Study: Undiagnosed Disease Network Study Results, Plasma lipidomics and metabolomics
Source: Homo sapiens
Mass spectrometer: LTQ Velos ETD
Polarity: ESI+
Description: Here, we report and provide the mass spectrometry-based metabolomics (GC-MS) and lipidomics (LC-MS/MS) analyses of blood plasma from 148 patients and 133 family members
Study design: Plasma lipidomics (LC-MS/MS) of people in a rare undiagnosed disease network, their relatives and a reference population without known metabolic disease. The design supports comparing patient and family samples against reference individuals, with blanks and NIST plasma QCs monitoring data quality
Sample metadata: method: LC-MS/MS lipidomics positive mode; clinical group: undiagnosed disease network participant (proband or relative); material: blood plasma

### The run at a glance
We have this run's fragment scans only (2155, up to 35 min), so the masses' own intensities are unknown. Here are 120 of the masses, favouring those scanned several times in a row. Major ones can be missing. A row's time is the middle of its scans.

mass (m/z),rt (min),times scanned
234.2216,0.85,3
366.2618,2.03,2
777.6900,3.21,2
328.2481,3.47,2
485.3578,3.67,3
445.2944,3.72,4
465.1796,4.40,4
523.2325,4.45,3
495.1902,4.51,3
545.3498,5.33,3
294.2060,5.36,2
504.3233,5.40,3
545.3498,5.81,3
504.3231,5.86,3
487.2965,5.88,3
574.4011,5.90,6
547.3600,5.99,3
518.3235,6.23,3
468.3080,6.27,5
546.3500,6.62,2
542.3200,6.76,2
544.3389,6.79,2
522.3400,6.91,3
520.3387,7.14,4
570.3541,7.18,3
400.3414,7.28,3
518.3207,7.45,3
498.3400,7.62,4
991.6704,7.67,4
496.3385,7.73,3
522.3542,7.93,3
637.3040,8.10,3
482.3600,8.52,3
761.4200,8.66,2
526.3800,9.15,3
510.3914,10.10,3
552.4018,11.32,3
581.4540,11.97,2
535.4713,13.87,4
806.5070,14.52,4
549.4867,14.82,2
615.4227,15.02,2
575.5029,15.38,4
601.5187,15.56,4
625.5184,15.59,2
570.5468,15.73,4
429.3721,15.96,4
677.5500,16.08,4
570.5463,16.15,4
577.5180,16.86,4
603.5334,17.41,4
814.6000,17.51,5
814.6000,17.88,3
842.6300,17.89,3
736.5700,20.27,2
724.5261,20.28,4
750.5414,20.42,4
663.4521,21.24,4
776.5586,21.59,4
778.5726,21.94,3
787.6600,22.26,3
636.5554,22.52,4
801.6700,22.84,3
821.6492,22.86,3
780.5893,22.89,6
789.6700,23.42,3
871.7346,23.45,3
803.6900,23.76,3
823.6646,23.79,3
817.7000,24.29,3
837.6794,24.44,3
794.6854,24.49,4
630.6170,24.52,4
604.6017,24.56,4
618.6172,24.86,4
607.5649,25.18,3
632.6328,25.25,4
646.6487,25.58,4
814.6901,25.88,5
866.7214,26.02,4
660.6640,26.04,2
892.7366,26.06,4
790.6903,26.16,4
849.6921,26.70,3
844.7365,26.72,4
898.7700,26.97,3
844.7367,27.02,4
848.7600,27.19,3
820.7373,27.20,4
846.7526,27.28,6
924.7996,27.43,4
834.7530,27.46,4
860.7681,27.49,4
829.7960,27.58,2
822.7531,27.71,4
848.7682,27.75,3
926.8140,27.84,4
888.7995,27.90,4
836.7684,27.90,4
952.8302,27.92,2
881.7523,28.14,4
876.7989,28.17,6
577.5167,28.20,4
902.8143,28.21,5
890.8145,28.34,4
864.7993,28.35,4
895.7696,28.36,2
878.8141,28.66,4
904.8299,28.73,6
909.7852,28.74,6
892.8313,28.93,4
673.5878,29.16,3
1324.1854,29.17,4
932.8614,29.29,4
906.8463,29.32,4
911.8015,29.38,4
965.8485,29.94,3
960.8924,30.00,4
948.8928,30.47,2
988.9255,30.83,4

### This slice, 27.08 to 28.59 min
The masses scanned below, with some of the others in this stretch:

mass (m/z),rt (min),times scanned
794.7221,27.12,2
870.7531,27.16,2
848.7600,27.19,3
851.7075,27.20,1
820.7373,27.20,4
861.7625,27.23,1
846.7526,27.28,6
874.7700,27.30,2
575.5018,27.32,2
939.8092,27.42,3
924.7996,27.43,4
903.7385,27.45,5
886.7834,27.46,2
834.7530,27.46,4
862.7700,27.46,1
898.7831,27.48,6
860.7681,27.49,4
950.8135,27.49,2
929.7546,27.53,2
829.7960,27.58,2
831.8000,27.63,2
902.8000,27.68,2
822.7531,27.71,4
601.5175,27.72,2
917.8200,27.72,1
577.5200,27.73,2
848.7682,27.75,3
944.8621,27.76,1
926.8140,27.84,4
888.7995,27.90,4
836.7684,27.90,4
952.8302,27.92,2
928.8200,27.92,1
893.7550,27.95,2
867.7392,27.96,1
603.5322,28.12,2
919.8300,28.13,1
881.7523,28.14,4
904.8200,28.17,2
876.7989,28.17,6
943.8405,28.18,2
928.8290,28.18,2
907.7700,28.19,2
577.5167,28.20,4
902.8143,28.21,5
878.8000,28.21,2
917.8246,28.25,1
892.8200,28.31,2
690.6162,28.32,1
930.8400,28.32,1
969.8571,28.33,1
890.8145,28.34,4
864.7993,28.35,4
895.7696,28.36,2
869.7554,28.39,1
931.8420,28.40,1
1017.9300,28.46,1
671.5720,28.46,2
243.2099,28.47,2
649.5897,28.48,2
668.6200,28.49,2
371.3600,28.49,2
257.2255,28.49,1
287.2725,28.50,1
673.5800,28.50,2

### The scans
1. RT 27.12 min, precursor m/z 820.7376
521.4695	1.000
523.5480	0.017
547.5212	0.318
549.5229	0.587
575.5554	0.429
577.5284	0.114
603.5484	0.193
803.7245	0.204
Tentative composition C51H98NO6+.

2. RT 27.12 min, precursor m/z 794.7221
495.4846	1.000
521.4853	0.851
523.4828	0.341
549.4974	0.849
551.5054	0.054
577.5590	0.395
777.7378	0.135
Tentative composition C49H96NO6+.

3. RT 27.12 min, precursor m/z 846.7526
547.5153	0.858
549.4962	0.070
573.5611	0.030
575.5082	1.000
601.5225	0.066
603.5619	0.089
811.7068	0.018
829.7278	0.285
Tentative composition C53H100NO6+. A better scan would help confirm this.

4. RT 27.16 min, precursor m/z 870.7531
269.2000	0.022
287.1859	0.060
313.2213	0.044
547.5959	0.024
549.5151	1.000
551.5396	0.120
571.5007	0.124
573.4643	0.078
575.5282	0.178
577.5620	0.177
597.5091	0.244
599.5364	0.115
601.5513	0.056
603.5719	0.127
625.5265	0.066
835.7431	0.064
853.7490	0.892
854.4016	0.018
Tentative composition C55H100NO6+. (p = 0.79).
Fragment ions: 287.1859 = C15H27O5+; 551.5396 = C36H71O3+; 575.5282 = C37H69NO3+•; 597.5091 = C36H69O6+; 603.5719 = C40H75O3+; 853.7490 = C55H99NO5+•

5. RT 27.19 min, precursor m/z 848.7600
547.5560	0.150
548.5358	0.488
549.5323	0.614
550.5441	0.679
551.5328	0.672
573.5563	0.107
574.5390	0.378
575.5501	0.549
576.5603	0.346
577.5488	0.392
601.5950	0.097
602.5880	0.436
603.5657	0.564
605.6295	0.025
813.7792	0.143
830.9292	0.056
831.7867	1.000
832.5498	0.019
Composition C53H100NO6+; not identified further. What was isolated is the M+2 isotope of that ion.

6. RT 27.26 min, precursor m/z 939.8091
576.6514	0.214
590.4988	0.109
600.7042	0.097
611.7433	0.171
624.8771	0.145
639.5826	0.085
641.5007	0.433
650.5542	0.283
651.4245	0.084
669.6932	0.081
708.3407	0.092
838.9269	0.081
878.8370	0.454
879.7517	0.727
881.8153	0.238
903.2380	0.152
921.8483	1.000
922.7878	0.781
Tentative composition C59H107N2O6+. Another ion of the same compound would help confirm this.

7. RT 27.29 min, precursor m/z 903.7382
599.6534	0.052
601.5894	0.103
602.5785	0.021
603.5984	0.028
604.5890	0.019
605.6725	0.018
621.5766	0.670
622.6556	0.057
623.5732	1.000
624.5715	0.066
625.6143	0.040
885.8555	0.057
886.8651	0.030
Tentative composition C57H100NaO6+.
Fragment ions: 621.5766 = C38H78NaO4+; 623.5732 = C41H76NaO2+

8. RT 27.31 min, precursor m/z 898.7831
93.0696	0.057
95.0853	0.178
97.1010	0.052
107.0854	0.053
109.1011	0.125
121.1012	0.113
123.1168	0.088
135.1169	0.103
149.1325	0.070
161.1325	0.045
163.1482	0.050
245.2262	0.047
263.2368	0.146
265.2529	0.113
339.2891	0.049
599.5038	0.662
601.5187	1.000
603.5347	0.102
Level 3: TG 54:5 | C57H100O6 | [M+NH4]+.
Fragment ions: 93.0696 = C7H9+; 95.0853 = C7H11+; 97.1010 = C7H13+; 107.0854 = C8H11+; 109.1011 = C8H13+; 121.1012 = C9H13+; 123.1168 = C9H15+; 135.1169 = C10H15+; 149.1325 = C11H17+; 161.1325 = C12H17+; 163.1482 = C12H19+; 245.2262 = C18H29+; 263.2368 = C18H31O+; 265.2529 = C18H33O+; 339.2891 = C21H39O3+; 599.5038 = C39H67O4+; 601.5187 = C39H69O4+; 603.5347 = C39H71O4+

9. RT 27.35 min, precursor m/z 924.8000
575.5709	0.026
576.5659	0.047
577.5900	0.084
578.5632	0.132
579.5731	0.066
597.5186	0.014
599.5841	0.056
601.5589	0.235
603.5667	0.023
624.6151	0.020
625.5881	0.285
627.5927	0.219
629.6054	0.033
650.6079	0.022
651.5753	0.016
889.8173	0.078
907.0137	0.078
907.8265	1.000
Tentative composition C59H106NO6+. Some main peaks are unassigned, so the spectrum may be mixed.

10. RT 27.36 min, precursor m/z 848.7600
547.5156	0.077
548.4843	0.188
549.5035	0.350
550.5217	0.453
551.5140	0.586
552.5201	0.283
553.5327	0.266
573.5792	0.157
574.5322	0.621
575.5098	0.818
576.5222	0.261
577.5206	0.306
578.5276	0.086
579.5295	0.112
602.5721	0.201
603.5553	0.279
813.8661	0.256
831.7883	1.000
Tentative composition C53H100NO6+. What was isolated is the M+2 isotope of that ion.

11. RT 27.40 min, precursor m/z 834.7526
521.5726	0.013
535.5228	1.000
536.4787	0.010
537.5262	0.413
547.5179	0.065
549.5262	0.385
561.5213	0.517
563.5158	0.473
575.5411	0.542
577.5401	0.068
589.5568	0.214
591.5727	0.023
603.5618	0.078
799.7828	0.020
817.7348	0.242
Composition C52H100NO6+; not identified further. A better scan would help confirm this.

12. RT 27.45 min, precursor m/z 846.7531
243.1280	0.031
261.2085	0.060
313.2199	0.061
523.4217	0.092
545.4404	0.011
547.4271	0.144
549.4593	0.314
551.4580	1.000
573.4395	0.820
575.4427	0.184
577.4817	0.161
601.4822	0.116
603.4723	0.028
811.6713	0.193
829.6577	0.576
Composition C53H100NO6+; not identified further. A better scan would help confirm this. Some main peaks are unassigned, so the spectrum may be mixed.

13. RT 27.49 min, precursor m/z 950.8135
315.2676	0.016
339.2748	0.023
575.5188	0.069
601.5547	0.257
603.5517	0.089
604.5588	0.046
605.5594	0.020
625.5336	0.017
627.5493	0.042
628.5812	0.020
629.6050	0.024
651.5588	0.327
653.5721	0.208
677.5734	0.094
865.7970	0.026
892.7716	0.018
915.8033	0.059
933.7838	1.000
Tentative composition C61H108NO6+.

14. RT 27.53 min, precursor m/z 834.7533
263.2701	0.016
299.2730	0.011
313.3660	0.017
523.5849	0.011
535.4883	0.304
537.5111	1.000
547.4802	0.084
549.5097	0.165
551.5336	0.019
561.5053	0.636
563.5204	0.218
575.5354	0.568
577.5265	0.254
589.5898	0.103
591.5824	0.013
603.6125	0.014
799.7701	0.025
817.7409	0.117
Tentative composition C52H100NO6+.

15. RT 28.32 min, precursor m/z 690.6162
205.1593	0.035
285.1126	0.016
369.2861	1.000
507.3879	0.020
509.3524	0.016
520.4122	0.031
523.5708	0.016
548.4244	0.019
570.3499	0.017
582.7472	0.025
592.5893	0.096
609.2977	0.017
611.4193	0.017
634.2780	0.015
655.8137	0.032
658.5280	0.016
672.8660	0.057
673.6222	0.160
Tentative composition C47H80NO2+. A better scan would help confirm this. Some main peaks are unassigned, so the spectrum may be mixed.

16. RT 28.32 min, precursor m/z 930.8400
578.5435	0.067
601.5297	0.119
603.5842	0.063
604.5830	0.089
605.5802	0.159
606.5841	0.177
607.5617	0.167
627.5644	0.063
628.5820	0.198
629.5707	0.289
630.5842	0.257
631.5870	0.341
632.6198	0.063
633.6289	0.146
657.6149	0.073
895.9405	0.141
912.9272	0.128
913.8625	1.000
Tentative composition C59H110NO6+. What was isolated is the M+2 isotope of that ion.

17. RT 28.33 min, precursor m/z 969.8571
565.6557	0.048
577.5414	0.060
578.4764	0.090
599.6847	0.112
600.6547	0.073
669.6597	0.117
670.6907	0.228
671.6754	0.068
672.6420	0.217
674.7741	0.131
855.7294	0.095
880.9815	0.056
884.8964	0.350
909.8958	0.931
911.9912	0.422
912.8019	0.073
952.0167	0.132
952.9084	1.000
Tentative composition C61H113N2O6+. Another ion of the same compound would help confirm this. Some main peaks are unassigned, so the spectrum may be mixed.

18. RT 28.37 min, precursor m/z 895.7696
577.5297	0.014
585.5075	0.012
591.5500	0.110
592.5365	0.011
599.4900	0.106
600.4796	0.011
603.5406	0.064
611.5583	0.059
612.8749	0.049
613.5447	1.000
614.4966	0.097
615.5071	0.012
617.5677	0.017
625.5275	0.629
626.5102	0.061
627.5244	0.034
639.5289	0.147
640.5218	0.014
Composition C56H104NaO6+; not identified further. A better scan would help confirm this.

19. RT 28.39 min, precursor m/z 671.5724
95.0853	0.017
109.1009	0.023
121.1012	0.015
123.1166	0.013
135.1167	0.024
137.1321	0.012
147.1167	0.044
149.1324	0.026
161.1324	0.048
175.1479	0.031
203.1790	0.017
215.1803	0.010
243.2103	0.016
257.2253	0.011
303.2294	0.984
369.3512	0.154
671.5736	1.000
Tentatively the lipid CE 18:2 (C45H76O2, [M+Na]+). (p = 0.58).
Fragment ions: 147.1167 = C11H15+; 161.1324 = C12H17+; 303.2294 = C18H32NaO2+; 369.3512 = C27H45+; 671.5736 = C45H76NaO2+ precursor

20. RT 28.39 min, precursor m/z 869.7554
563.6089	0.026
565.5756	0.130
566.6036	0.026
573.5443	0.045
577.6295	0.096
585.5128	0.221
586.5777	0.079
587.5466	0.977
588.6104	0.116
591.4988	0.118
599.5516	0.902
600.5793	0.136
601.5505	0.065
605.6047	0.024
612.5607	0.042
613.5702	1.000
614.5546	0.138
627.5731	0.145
Composition C54H102NaO6+; not identified further. A better scan would help confirm this.

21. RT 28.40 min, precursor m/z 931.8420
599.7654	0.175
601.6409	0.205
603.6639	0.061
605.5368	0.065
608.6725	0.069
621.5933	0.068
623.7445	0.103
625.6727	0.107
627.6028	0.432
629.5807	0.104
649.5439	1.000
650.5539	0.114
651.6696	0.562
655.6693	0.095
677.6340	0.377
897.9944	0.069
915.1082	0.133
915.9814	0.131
Composition C58H111N2O6+; not identified further. Another ion of the same compound would help confirm this.

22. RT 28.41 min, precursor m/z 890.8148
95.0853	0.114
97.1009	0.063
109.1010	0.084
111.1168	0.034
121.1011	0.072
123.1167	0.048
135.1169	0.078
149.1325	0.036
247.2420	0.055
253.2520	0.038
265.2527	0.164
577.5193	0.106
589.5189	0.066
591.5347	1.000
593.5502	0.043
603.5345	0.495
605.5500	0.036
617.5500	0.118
[M+NH4]+ of TG 53:2, C56H104O6 (rule-based lipid annotation).
Fragment ions: 95.0853 = C7H11+; 97.1009 = C7H13+; 109.1010 = C8H13+; 121.1011 = C9H13+; 123.1167 = C9H15+; 135.1169 = C10H15+; 247.2420 = C18H31+; 265.2527 = C18H33O+; 577.5193 = C37H69O4+; 589.5189 = C38H69O4+; 591.5347 = C38H71O4+; 593.5502 = C38H73O4+; 603.5345 = C39H71O4+; 617.5500 = C40H73O4+

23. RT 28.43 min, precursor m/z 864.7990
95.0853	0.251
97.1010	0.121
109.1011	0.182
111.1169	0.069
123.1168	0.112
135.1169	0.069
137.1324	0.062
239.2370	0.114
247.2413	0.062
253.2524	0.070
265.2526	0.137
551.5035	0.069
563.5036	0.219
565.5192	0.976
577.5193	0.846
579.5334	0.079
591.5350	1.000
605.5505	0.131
triacylglycerol; TG 51:1; C54H102O6; [M+NH4]+.
Fragment ions: 95.0853 = C7H11+; 97.1010 = C7H13+; 109.1011 = C8H13+; 111.1169 = C8H15+; 123.1168 = C9H15+; 135.1169 = C10H15+; 137.1324 = C10H17+; 239.2370 = C16H31O+; 247.2413 = C18H31+; 253.2524 = C17H33O+; 265.2526 = C18H33O+; 551.5035 = C35H67O4+; 563.5036 = C36H67O4+; 565.5192 = C36H69O4+; 577.5193 = C37H69O4+; 579.5334 = C37H71O4+; 591.5350 = C38H71O4+; 605.5505 = C39H73O4+

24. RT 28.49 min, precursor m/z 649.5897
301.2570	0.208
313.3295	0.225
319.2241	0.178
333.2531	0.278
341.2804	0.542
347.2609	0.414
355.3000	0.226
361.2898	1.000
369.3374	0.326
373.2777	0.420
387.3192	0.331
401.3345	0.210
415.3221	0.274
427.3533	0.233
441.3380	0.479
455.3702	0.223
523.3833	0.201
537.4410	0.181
Appears at about the same time as scan 19, and together they fit one molecule, C45H76O2, as [M+Na]+ there and [M+H]+ here. The ion is then C45H77O2+.

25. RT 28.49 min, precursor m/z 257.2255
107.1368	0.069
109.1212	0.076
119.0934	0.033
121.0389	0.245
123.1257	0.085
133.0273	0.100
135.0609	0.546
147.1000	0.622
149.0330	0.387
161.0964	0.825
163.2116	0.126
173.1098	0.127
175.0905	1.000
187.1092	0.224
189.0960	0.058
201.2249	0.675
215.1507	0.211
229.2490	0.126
Composition C19H29+; not identified further. A better scan would help confirm this. Some main peaks are unassigned, so the spectrum may be mixed.

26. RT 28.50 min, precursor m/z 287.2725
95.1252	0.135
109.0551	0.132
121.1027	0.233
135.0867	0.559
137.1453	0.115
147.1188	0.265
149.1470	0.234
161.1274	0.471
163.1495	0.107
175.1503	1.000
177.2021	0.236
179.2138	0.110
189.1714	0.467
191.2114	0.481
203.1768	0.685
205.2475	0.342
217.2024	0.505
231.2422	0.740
Composition C21H35+; not identified further. A better scan would help confirm this. Some main peaks are unassigned, so the spectrum may be mixed.

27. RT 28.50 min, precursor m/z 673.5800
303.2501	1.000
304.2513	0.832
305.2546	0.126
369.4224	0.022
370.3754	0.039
Tentative composition C45H76NaO2+. What was isolated is the M+2 isotope of that ion.

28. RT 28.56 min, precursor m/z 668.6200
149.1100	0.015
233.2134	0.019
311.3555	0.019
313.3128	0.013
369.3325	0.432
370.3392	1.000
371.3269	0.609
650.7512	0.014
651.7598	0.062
Tentative composition C41H82NO5+. A better scan would help confirm this. Some main peaks are unassigned, so the spectrum may be mixed.

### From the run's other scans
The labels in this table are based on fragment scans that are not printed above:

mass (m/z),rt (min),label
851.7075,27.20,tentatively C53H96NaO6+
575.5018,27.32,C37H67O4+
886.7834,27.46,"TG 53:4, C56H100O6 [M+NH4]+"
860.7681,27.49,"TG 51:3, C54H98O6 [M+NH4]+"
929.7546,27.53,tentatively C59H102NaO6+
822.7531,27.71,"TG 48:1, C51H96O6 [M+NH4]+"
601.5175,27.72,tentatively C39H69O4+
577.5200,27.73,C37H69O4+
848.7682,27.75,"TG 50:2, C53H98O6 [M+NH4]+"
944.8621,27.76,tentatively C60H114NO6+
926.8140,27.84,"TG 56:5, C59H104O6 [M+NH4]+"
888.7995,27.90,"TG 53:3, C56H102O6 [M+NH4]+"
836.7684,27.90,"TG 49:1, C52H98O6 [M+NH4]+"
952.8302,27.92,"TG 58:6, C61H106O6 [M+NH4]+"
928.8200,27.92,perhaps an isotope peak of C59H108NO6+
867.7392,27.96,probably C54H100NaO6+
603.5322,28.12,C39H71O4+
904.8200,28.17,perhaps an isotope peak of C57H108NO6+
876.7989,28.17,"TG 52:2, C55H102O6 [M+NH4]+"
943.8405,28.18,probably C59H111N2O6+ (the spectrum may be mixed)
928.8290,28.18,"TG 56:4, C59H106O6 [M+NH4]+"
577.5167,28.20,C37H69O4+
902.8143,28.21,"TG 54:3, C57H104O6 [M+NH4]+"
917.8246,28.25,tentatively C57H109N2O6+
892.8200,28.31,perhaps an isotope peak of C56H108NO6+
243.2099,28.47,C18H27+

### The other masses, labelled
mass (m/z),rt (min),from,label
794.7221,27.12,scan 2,tentatively C49H96NO6+
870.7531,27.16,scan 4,tentatively C55H100NO6+
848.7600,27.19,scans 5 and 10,perhaps an isotope peak of C53H100NO6+
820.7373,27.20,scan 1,tentatively C51H98NO6+
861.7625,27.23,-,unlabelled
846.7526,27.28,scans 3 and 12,tentatively C53H100NO6+
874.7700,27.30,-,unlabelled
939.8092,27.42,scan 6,tentatively C59H107N2O6+
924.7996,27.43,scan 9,tentatively C59H106NO6+ (the spectrum may be mixed)
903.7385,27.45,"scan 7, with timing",probably [M+Na]+ of the molecule that gives 898.7831 (TG 54:5)
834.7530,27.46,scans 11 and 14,probably C52H100NO6+
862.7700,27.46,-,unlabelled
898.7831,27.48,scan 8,"TG 54:5, C57H100O6 [M+NH4]+"
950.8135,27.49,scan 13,tentatively C61H108NO6+
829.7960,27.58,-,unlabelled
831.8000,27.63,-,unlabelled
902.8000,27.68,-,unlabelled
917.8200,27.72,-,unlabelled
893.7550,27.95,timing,probably [M+Na]+ of the molecule that gives 888.7995 (TG 53:3)
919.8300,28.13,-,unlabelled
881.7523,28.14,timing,probably [M+Na]+ of the molecule that gives 876.7989 (TG 52:2)
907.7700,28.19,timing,probably [M+Na]+ of the molecule that gives 902.8143 (TG 54:3)
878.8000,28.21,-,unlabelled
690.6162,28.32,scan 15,tentatively C47H80NO2+ (the spectrum may be mixed)
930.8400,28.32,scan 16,perhaps an isotope peak of C59H110NO6+
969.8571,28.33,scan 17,tentatively C61H113N2O6+ (the spectrum may be mixed)
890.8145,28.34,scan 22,"TG 53:2, C56H104O6 [M+NH4]+"
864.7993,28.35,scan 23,"TG 51:1, C54H102O6 [M+NH4]+"
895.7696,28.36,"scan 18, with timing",probably [M+Na]+ of the molecule that gives 890.8145 (TG 53:2)
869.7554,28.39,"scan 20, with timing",probably [M+Na]+ of the molecule that gives 864.7993 (TG 51:1)
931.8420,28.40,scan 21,probably C58H111N2O6+
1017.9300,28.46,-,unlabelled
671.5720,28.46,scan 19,"tentatively CE 18:2, C45H76O2 [M+Na]+"
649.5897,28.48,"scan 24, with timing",probably [M+H]+ of the molecule that gives 671.5720 (tentatively CE 18:2)
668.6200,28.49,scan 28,tentatively C41H82NO5+ (the spectrum may be mixed)
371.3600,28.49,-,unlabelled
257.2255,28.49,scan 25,probably C19H29+ (the spectrum may be mixed)
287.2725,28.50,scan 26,probably C21H35+ (the spectrum may be mixed)
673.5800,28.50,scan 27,perhaps an isotope peak of C45H76NaO2+

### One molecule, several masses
- At 27.48 min, 2 masses probably come from one molecule, TG 54:5 (C57H100O6): 898.7831 [M+NH4]+ and 903.7385 [M+Na]+.
- At 27.90 min, 2 masses probably come from one molecule, TG 53:3 (C56H102O6): 888.7995 [M+NH4]+ and 893.7550 [M+Na]+.
- At 28.17 min, 2 masses probably come from one molecule, TG 52:2 (C55H102O6): 876.7989 [M+NH4]+ and 881.7523 [M+Na]+.
- At 28.21 min, 2 masses probably come from one molecule, TG 54:3 (C57H104O6): 902.8143 [M+NH4]+ and 907.7700 [M+Na]+.
- At 28.34 min, 2 masses probably come from one molecule, TG 53:2 (C56H104O6): 890.8145 [M+NH4]+ and 895.7696 [M+Na]+.
- At 28.35 min, 2 masses probably come from one molecule, TG 51:1 (C54H102O6): 864.7993 [M+NH4]+ and 869.7554 [M+Na]+.
- At 28.46 min, 2 masses probably come from one molecule, tentatively CE 18:2 (C45H76O2): 671.5720 [M+Na]+ and 649.5897 [M+H]+.